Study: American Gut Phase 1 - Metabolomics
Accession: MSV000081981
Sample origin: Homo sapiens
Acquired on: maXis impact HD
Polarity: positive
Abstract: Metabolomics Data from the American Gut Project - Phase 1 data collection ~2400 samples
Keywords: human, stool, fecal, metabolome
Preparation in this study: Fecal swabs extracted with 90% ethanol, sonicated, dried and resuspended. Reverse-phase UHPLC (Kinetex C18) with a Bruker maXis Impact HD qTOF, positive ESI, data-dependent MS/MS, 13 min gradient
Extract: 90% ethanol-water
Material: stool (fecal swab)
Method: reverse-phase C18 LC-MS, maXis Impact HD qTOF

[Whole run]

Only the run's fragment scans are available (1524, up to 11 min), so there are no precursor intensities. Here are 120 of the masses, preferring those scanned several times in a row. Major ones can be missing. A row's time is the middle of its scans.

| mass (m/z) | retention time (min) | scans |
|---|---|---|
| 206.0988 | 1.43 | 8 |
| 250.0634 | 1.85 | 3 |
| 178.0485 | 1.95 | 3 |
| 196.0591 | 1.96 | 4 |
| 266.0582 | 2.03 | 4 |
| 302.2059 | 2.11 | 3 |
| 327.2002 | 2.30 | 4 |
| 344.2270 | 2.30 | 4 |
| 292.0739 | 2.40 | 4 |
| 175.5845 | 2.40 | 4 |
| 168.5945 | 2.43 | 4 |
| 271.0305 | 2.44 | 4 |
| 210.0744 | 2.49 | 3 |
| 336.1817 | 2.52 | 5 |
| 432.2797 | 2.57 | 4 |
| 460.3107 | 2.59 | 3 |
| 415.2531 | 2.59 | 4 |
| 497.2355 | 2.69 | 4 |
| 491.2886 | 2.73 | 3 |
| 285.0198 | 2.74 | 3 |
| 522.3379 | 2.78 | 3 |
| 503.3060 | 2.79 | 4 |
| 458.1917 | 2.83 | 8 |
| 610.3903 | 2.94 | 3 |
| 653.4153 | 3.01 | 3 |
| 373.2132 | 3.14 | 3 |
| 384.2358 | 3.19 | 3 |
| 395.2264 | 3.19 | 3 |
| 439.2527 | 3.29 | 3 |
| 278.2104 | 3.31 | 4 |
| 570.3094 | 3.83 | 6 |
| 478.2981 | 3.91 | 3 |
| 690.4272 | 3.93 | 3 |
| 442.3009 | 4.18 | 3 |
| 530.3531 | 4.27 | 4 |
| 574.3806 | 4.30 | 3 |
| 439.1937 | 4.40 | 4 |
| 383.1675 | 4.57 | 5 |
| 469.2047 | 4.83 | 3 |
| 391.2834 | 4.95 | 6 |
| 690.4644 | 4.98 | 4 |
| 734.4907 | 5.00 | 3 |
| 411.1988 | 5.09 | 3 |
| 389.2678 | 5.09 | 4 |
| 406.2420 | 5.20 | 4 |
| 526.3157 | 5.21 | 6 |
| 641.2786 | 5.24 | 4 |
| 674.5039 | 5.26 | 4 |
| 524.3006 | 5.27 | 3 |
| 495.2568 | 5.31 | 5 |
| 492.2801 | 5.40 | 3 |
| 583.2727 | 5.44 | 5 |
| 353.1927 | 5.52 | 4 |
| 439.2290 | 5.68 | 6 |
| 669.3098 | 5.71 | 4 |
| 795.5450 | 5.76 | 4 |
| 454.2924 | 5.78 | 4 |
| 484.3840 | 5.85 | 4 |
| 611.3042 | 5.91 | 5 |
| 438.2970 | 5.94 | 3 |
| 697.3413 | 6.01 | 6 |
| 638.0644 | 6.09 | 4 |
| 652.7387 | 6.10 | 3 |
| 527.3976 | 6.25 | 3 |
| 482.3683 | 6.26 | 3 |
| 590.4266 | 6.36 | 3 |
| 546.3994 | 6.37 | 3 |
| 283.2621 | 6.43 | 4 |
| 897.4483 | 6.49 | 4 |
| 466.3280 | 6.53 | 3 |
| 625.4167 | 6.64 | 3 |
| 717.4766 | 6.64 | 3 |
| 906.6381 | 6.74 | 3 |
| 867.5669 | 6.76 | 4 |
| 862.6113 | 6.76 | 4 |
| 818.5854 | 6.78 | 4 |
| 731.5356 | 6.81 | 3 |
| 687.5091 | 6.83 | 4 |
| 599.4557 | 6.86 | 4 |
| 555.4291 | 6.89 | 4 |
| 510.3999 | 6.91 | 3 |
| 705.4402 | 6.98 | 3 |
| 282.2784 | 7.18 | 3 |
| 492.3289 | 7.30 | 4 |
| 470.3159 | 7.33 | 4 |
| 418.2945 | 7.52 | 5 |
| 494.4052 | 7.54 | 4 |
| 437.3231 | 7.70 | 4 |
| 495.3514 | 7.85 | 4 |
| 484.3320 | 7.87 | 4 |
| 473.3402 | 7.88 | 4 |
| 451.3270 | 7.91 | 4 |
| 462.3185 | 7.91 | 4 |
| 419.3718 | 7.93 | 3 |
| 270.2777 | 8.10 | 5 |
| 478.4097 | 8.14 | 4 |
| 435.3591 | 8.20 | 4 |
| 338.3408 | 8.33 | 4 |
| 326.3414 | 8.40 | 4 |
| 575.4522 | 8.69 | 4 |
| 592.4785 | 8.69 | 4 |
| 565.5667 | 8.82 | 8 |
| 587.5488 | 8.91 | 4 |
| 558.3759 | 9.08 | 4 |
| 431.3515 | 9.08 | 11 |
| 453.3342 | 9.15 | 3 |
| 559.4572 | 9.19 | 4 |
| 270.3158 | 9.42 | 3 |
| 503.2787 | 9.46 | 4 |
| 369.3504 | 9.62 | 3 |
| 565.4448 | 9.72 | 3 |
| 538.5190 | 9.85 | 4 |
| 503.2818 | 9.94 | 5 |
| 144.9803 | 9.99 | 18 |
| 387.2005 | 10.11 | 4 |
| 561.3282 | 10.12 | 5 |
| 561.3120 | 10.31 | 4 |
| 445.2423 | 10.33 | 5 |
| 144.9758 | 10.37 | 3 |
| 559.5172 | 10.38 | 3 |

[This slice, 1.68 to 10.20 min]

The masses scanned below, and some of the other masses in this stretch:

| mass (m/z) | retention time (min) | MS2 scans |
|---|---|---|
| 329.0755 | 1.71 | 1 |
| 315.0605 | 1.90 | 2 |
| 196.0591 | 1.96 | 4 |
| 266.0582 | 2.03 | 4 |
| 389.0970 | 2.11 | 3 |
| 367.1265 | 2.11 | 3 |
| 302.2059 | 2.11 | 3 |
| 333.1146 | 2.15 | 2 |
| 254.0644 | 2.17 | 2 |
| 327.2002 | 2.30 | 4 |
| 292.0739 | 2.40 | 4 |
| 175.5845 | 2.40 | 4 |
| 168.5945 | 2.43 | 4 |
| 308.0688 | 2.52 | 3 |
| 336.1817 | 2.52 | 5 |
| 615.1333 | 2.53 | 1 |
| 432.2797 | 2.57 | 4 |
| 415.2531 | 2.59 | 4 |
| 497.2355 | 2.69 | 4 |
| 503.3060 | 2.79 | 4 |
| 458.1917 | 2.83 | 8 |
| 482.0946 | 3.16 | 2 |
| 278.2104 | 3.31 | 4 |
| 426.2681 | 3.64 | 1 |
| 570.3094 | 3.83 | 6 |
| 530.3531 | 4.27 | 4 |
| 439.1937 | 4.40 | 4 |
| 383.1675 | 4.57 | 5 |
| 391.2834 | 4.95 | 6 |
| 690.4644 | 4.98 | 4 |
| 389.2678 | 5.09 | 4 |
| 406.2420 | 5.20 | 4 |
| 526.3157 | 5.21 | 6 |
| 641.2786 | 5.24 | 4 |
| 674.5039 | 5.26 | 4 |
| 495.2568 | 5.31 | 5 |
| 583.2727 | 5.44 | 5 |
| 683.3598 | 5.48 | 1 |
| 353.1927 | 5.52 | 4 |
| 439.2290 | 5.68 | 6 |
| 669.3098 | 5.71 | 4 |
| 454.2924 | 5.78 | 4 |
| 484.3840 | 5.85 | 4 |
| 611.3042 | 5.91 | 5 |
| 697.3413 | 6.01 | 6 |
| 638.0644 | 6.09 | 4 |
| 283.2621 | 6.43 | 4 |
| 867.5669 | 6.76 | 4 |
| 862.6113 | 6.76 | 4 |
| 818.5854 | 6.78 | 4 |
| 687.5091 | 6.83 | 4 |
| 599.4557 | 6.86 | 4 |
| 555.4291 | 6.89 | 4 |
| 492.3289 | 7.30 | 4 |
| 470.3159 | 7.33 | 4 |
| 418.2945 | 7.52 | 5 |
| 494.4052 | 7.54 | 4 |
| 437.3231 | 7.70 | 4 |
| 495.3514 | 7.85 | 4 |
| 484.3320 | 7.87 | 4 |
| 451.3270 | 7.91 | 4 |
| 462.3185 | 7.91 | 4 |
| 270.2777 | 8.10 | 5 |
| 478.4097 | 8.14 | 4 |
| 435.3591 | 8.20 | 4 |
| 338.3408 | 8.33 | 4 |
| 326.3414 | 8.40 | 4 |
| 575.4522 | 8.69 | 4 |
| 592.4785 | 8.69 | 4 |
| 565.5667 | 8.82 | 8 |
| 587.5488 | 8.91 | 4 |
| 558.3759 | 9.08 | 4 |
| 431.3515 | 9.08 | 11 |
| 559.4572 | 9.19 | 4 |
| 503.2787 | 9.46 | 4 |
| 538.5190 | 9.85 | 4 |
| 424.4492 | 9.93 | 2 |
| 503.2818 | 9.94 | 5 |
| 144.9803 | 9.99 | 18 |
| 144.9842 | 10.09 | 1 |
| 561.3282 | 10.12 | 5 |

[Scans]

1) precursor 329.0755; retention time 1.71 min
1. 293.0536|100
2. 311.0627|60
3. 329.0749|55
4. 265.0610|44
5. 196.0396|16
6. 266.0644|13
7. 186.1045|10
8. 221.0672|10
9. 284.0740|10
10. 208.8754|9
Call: Neutral losses: 2 H2O to 293.0536. Ranked ion formulas (unconfirmed): C14H12F3N2O4+, score 0.18. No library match.

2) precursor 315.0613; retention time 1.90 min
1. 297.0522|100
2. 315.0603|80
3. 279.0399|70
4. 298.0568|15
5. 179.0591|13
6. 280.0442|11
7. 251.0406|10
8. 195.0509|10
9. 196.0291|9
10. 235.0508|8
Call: Best ion formula, uncertain: C15H11N2O6+. A better scan would help confirm this.

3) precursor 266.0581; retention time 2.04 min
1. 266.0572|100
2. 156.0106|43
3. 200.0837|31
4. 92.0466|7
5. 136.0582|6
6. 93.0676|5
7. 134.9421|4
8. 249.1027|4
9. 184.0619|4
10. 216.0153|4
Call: Likely 5-Hydroxysulfapyridine, Nc1ccc(S(=O)(=O)Nc2ccc(O)cn2)cc1 (C11H11N3O3S, [M+H]+).
Ranked candidates for C11H11N3O3S [M+H]+: 5-Hydroxysulfapyridine, Nc1ccc(S(=O)(=O)Nc2ccc(O)cn2)cc1, p=79%; something else, p=21%
Assigned peaks: m/z 156.0106 C6H6NO2S+ (piece *S(=O)(=O)c1ccc(N)cc1); m/z 266.0572 C11H12N3O3S+ precursor

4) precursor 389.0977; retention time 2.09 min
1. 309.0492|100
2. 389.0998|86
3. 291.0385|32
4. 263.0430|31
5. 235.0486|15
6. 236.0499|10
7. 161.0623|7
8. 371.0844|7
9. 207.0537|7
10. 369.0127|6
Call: Likely formula C18H16N2O8 ([M+H]+, ion C18H17N2O8+).
Assigned peaks: m/z 207.0537 C13H7N2O+; m/z 309.0492 C16H9N2O5+; m/z 371.0844 C18H15N2O7+ loss of H2O; m/z 389.0998 C18H17N2O8+ precursor

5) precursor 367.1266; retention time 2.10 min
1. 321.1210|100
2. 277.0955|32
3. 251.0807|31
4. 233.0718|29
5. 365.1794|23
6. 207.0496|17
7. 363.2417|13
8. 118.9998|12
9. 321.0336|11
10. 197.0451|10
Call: Best ion formula, uncertain: C20H19N2O5+. A better scan would help confirm this.
Assigned peaks: m/z 197.0451 C9H9O5+; m/z 233.0718 C15H9N2O+; m/z 251.0807 C15H11N2O2+; m/z 277.0955 C17H13N2O2+ loss of C3H6O3; m/z 321.1210 C19H17N2O3+ loss of CH2O2

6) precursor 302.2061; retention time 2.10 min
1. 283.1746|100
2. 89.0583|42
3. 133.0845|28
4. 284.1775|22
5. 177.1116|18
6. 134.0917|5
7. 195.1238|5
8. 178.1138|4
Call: Likely magnesium adduct ion: MgC16H31O2Na+.

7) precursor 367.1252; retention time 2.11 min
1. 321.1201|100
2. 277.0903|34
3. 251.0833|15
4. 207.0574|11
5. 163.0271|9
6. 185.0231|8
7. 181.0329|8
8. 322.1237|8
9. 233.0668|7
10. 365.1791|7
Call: Likely formula C18H17F3N2O3 ([M+H]+, ion C18H18F3N2O3+). A better scan would help confirm this.
Ranked candidates for C18H17F3N2O3 [M+H]+: Ridogrel, O=C(O)CCCCON=C(c1cccnc1)c1cccc(C(F)(F)F)c1, p=25%; something else, p=75%
Assigned peaks: m/z 207.0574 C7H9F2N2O3+; m/z 251.0833 C12H12FN2O3+; m/z 321.1201 C17H16F3N2O+ loss of CH2O2

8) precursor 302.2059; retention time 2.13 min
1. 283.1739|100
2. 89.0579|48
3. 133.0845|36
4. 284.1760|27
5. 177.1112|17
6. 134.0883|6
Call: Likely magnesium adduct ion: MgC16H31O2Na+.

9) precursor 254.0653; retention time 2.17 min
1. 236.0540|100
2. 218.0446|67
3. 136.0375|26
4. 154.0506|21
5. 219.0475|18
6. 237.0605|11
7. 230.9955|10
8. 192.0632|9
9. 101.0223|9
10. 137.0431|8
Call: Neutral losses: H2O to 236.0540, 2 H2O to 218.0446. Ranked ion formulas (unconfirmed): C11H12NO6+, score 0.91. Top candidate: [M+H]+ of C11H11NO6. Under C11H12NO6+: fragment formulas: 236.0540 C11H10NO5+, 218.0446 C11H8NO4+, 101.0223 C4H5O3+. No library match.

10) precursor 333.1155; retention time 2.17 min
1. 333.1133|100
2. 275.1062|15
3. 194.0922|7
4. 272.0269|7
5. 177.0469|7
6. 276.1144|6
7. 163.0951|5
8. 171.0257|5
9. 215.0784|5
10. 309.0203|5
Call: Best ion formula, uncertain: C12H22NaO9+. A better scan would help confirm this.

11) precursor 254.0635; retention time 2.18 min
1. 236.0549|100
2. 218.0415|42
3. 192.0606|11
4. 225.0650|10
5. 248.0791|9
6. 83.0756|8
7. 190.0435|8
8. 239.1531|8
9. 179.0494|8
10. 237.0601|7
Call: Neutral losses: 2 H2O to 218.0415. No confident formula. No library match.

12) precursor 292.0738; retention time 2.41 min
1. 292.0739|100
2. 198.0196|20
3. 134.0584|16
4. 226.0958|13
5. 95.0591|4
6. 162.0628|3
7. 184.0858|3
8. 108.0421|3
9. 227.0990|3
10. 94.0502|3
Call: Best ion formula, uncertain: C13H14N3O3S+. A better scan would help confirm this.

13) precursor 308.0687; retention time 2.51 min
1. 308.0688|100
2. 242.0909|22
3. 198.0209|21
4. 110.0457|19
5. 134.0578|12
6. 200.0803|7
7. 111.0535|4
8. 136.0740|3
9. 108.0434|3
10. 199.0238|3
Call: [M+H]+ of C13H13N3O4S; best candidate, uncertain: N-[4-[(3-hydroxy-2-pyridinyl)sulfamoyl]phenyl]acetamide, CC(=O)Nc1ccc(S(=O)(=O)Nc2ncccc2O)cc1. Class: Benzene and substituted derivatives.
Ranked candidates for C13H13N3O4S [M+H]+: N-[4-[(3-hydroxy-2-pyridinyl)sulfamoyl]phenyl]acetamide, CC(=O)Nc1ccc(S(=O)(=O)Nc2ncccc2O)cc1, p=64%; N-[4-[(5-hydroxy-2-pyridinyl)sulfamoyl]phenyl]acetamide, CC(=O)Nc1ccc(S(=O)(=O)Nc2ccc(O)cn2)cc1, p=8%; something else, p=28%
Assigned peaks: m/z 108.0434 C6H6NO+; m/z 198.0209 C8H8NO3S+; m/z 200.0803 C11H10N3O+; m/z 242.0909 C13H12N3O2+ loss of H2O2S; m/z 308.0688 C13H14N3O4S+ precursor

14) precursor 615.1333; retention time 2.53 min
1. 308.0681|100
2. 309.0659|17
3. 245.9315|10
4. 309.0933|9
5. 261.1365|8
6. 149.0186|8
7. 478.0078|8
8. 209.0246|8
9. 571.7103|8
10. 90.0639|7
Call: Appears at about the same time as scan 13, and the two masses fit one molecule, C13H13N3O4S, as [M+H]+ there and [2M+H]+ here. The ion is then C26H27N6O8S2+.

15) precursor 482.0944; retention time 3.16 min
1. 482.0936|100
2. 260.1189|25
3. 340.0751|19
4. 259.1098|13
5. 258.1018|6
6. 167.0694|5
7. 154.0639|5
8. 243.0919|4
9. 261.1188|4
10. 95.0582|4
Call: Likely O=S(=O)(Nc1ccccn1)c1ccc(Nc2ccc(S(=O)(=O)Nc3ccccn3)cc2)cc1 (C22H19N5O4S2, [M+H]+). Class: Benzene and substituted derivatives.
Ranked candidates for C22H19N5O4S2 [M+H]+: O=S(=O)(Nc1ccccn1)c1ccc(Nc2ccc(S(=O)(=O)Nc3ccccn3)cc2)cc1, p=71%; something else, p=29%
Assigned peaks: m/z 167.0694 C9H11O3+; m/z 340.0751 C17H14N3O3S+; m/z 482.0936 C22H20N5O4S2+ precursor

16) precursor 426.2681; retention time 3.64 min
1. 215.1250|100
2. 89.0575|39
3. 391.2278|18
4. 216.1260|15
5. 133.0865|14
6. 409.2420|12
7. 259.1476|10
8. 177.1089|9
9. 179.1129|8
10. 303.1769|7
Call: Best ion formula, uncertain: C19H40NO9+. A better scan would help confirm this. Some main peaks are unassigned, so the spectrum may be mixed.

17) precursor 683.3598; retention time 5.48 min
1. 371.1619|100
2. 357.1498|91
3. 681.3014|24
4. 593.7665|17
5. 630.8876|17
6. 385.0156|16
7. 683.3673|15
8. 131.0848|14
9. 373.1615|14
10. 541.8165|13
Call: By mass alone: 131.0848 C10H11+. No confident formula. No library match.

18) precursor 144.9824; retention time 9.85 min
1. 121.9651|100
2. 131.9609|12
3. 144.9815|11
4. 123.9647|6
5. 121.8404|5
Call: Reads as inorganic or metal-containing ion.

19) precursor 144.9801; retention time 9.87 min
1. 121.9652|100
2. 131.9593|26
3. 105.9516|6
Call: Reads as inorganic or metal-containing ion.

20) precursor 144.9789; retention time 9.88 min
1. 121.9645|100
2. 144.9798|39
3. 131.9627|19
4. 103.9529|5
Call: Reads as inorganic or metal-containing ion.

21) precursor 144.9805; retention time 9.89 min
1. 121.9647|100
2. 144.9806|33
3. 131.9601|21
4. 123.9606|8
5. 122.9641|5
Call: Reads as inorganic or metal-containing ion.

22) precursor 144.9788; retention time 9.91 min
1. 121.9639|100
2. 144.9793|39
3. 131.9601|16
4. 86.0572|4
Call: Reads as inorganic or metal-containing ion. A better scan would help confirm this.

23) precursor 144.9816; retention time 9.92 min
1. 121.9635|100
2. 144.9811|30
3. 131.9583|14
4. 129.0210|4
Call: Best ion formula, uncertain: C2H7ClO3P+. A better scan would help confirm this. Some main peaks are unassigned, so the spectrum may be mixed.

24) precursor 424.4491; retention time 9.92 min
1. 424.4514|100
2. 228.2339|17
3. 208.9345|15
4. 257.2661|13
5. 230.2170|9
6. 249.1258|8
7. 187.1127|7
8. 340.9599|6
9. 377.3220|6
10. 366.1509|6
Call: Best ion formula, uncertain: C28H58NO+. A better scan would help confirm this.

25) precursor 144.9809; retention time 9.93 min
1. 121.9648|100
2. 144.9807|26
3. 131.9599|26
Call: Reads as inorganic or metal-containing ion.

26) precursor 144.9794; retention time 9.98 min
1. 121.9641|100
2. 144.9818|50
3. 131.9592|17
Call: Reads as inorganic or metal-containing ion. A better scan would help confirm this.

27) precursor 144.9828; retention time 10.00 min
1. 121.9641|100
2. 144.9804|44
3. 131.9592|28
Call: Reads as inorganic or metal-containing ion.

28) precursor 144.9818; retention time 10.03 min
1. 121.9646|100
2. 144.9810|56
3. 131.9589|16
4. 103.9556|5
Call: Reads as inorganic or metal-containing ion.

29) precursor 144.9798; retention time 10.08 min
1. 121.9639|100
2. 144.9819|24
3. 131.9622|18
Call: Reads as inorganic or metal-containing ion. A better scan would help confirm this.

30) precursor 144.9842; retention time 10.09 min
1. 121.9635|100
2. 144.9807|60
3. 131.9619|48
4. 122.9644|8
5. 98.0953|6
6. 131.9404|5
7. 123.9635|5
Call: Reads as inorganic or metal-containing ion. A better scan would help confirm this.

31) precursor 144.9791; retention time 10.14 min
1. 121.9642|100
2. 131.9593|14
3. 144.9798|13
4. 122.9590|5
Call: Reads as inorganic or metal-containing ion.

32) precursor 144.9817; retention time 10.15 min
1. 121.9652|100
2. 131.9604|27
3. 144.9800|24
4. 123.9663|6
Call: Reads as inorganic or metal-containing ion.

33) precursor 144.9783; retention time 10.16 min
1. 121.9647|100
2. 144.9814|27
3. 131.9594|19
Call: Reads as inorganic or metal-containing ion. A better scan would help confirm this.

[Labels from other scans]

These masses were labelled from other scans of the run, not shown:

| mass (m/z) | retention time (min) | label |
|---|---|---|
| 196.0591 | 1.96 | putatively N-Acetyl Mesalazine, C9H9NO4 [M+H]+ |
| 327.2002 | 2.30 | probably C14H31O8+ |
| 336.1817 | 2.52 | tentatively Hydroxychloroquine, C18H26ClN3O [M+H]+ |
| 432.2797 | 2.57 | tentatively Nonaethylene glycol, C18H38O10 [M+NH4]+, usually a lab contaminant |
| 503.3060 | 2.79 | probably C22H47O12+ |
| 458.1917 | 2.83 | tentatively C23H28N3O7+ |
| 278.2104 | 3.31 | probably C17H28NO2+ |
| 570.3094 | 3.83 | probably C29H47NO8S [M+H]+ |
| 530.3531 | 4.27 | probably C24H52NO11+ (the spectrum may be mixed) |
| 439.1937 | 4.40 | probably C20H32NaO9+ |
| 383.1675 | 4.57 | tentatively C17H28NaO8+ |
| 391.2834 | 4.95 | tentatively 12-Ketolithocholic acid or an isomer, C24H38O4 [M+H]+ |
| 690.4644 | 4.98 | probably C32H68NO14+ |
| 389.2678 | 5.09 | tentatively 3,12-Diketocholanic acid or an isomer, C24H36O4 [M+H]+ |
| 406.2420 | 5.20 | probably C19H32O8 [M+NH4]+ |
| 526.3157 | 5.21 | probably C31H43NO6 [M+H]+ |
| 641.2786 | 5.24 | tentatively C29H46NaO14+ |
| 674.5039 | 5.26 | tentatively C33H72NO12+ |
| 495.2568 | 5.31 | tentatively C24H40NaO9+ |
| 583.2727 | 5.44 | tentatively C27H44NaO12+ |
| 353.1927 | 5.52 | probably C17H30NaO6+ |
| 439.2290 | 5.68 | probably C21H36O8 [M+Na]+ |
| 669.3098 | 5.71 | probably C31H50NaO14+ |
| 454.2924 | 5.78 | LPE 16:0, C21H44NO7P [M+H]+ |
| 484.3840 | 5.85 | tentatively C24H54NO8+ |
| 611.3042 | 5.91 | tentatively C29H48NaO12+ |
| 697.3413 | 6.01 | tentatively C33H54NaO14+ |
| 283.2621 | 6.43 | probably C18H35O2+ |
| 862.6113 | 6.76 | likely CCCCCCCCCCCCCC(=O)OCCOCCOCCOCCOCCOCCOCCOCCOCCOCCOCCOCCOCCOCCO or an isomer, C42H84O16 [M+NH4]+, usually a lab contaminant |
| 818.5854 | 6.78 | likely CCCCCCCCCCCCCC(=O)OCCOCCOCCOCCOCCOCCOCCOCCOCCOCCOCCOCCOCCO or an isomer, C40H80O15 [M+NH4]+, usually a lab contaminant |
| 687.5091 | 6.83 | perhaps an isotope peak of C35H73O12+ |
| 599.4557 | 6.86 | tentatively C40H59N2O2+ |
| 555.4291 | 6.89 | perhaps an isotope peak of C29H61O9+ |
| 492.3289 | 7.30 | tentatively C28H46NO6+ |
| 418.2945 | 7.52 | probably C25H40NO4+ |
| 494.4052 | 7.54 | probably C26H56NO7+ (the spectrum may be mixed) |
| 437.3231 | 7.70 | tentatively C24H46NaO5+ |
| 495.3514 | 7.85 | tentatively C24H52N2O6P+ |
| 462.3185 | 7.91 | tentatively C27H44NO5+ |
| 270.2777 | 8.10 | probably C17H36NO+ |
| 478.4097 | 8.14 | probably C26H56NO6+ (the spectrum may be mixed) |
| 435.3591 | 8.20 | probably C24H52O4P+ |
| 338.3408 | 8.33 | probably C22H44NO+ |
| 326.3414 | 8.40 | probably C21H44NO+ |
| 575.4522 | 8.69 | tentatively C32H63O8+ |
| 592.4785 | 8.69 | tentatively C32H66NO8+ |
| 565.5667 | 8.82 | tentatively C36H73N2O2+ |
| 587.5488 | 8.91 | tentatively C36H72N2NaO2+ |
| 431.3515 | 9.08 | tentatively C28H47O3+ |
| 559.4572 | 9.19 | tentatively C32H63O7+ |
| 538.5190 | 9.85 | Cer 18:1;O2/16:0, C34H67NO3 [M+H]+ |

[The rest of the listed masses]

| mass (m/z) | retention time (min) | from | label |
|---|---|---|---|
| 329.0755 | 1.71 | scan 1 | unknown |
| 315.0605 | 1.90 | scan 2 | tentatively C15H11N2O6+ |
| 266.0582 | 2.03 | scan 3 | likely 5-Hydroxysulfapyridine, C11H11N3O3S [M+H]+ |
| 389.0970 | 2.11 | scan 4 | probably C18H16N2O8 [M+H]+ |
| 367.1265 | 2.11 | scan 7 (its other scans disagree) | probably C18H17F3N2O3 [M+H]+ |
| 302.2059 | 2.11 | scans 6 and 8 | probably a magnesium adduct ion |
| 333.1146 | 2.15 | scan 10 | tentatively C12H22NaO9+ |
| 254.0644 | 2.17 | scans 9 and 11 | unknown |
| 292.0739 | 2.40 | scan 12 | tentatively C13H14N3O3S+ |
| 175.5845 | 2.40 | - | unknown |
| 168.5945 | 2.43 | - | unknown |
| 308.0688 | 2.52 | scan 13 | tentatively N-[4-[(3-hydroxy-2-pyridinyl)sulfamoyl]phenyl]acetamide, C13H13N3O4S [M+H]+ |
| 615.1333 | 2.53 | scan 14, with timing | probably [2M+H]+ of the molecule that gives 308.0688 (C13H13N3O4S) |
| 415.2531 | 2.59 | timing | probably [M+H]+ of the molecule that gives 432.2797 (tentatively Nonaethylene glycol), usually a lab contaminant |
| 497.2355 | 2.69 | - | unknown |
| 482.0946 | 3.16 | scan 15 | likely O=S(=O)(Nc1ccccn1)c1ccc(Nc2ccc(S(=O)(=O)Nc3ccccn3)cc2)cc1, C22H19N5O4S2 [M+H]+, often an added standard |
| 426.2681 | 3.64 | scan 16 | tentatively C19H40NO9+ (the spectrum may be mixed) |
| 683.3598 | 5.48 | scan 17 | unknown |
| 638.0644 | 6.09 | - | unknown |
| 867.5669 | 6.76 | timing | probably [M+Na]+ of the molecule that gives 862.6113 (C42H84O16), usually a lab contaminant |
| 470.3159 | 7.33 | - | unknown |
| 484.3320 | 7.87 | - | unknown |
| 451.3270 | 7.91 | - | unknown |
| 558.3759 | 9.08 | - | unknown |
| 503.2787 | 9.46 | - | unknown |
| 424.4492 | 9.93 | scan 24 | tentatively C28H58NO+ |
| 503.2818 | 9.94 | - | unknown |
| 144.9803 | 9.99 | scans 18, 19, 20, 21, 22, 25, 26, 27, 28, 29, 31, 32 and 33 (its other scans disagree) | probably an inorganic or metal-containing ion |
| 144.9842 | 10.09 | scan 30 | probably an inorganic or metal-containing ion |
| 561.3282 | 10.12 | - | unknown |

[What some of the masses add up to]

- At 2.52 min, 2 masses probably come from one molecule, tentatively N-[4-[(3-hydroxy-2-pyridinyl)sulfamoyl]phenyl]acetamide (C13H13N3O4S): 308.0688 [M+H]+ and 615.1333 [2M+H]+.
- At 2.57 min, 2 masses probably come from one molecule, tentatively Nonaethylene glycol (C18H38O10), usually a lab contaminant: 432.2797 [M+NH4]+ and 415.2531 [M+H]+.
- At 6.76 min, 2 masses probably come from one molecule, likely CCCCCCCCCCCCCC(=O)OCCOCCOCCOCCOCCOCCOCCOCCOCCOCCOCCOCCOCCOCCO or an isomer (C42H84O16), usually a lab contaminant: 862.6113 [M+NH4]+ and 867.5669 [M+Na]+.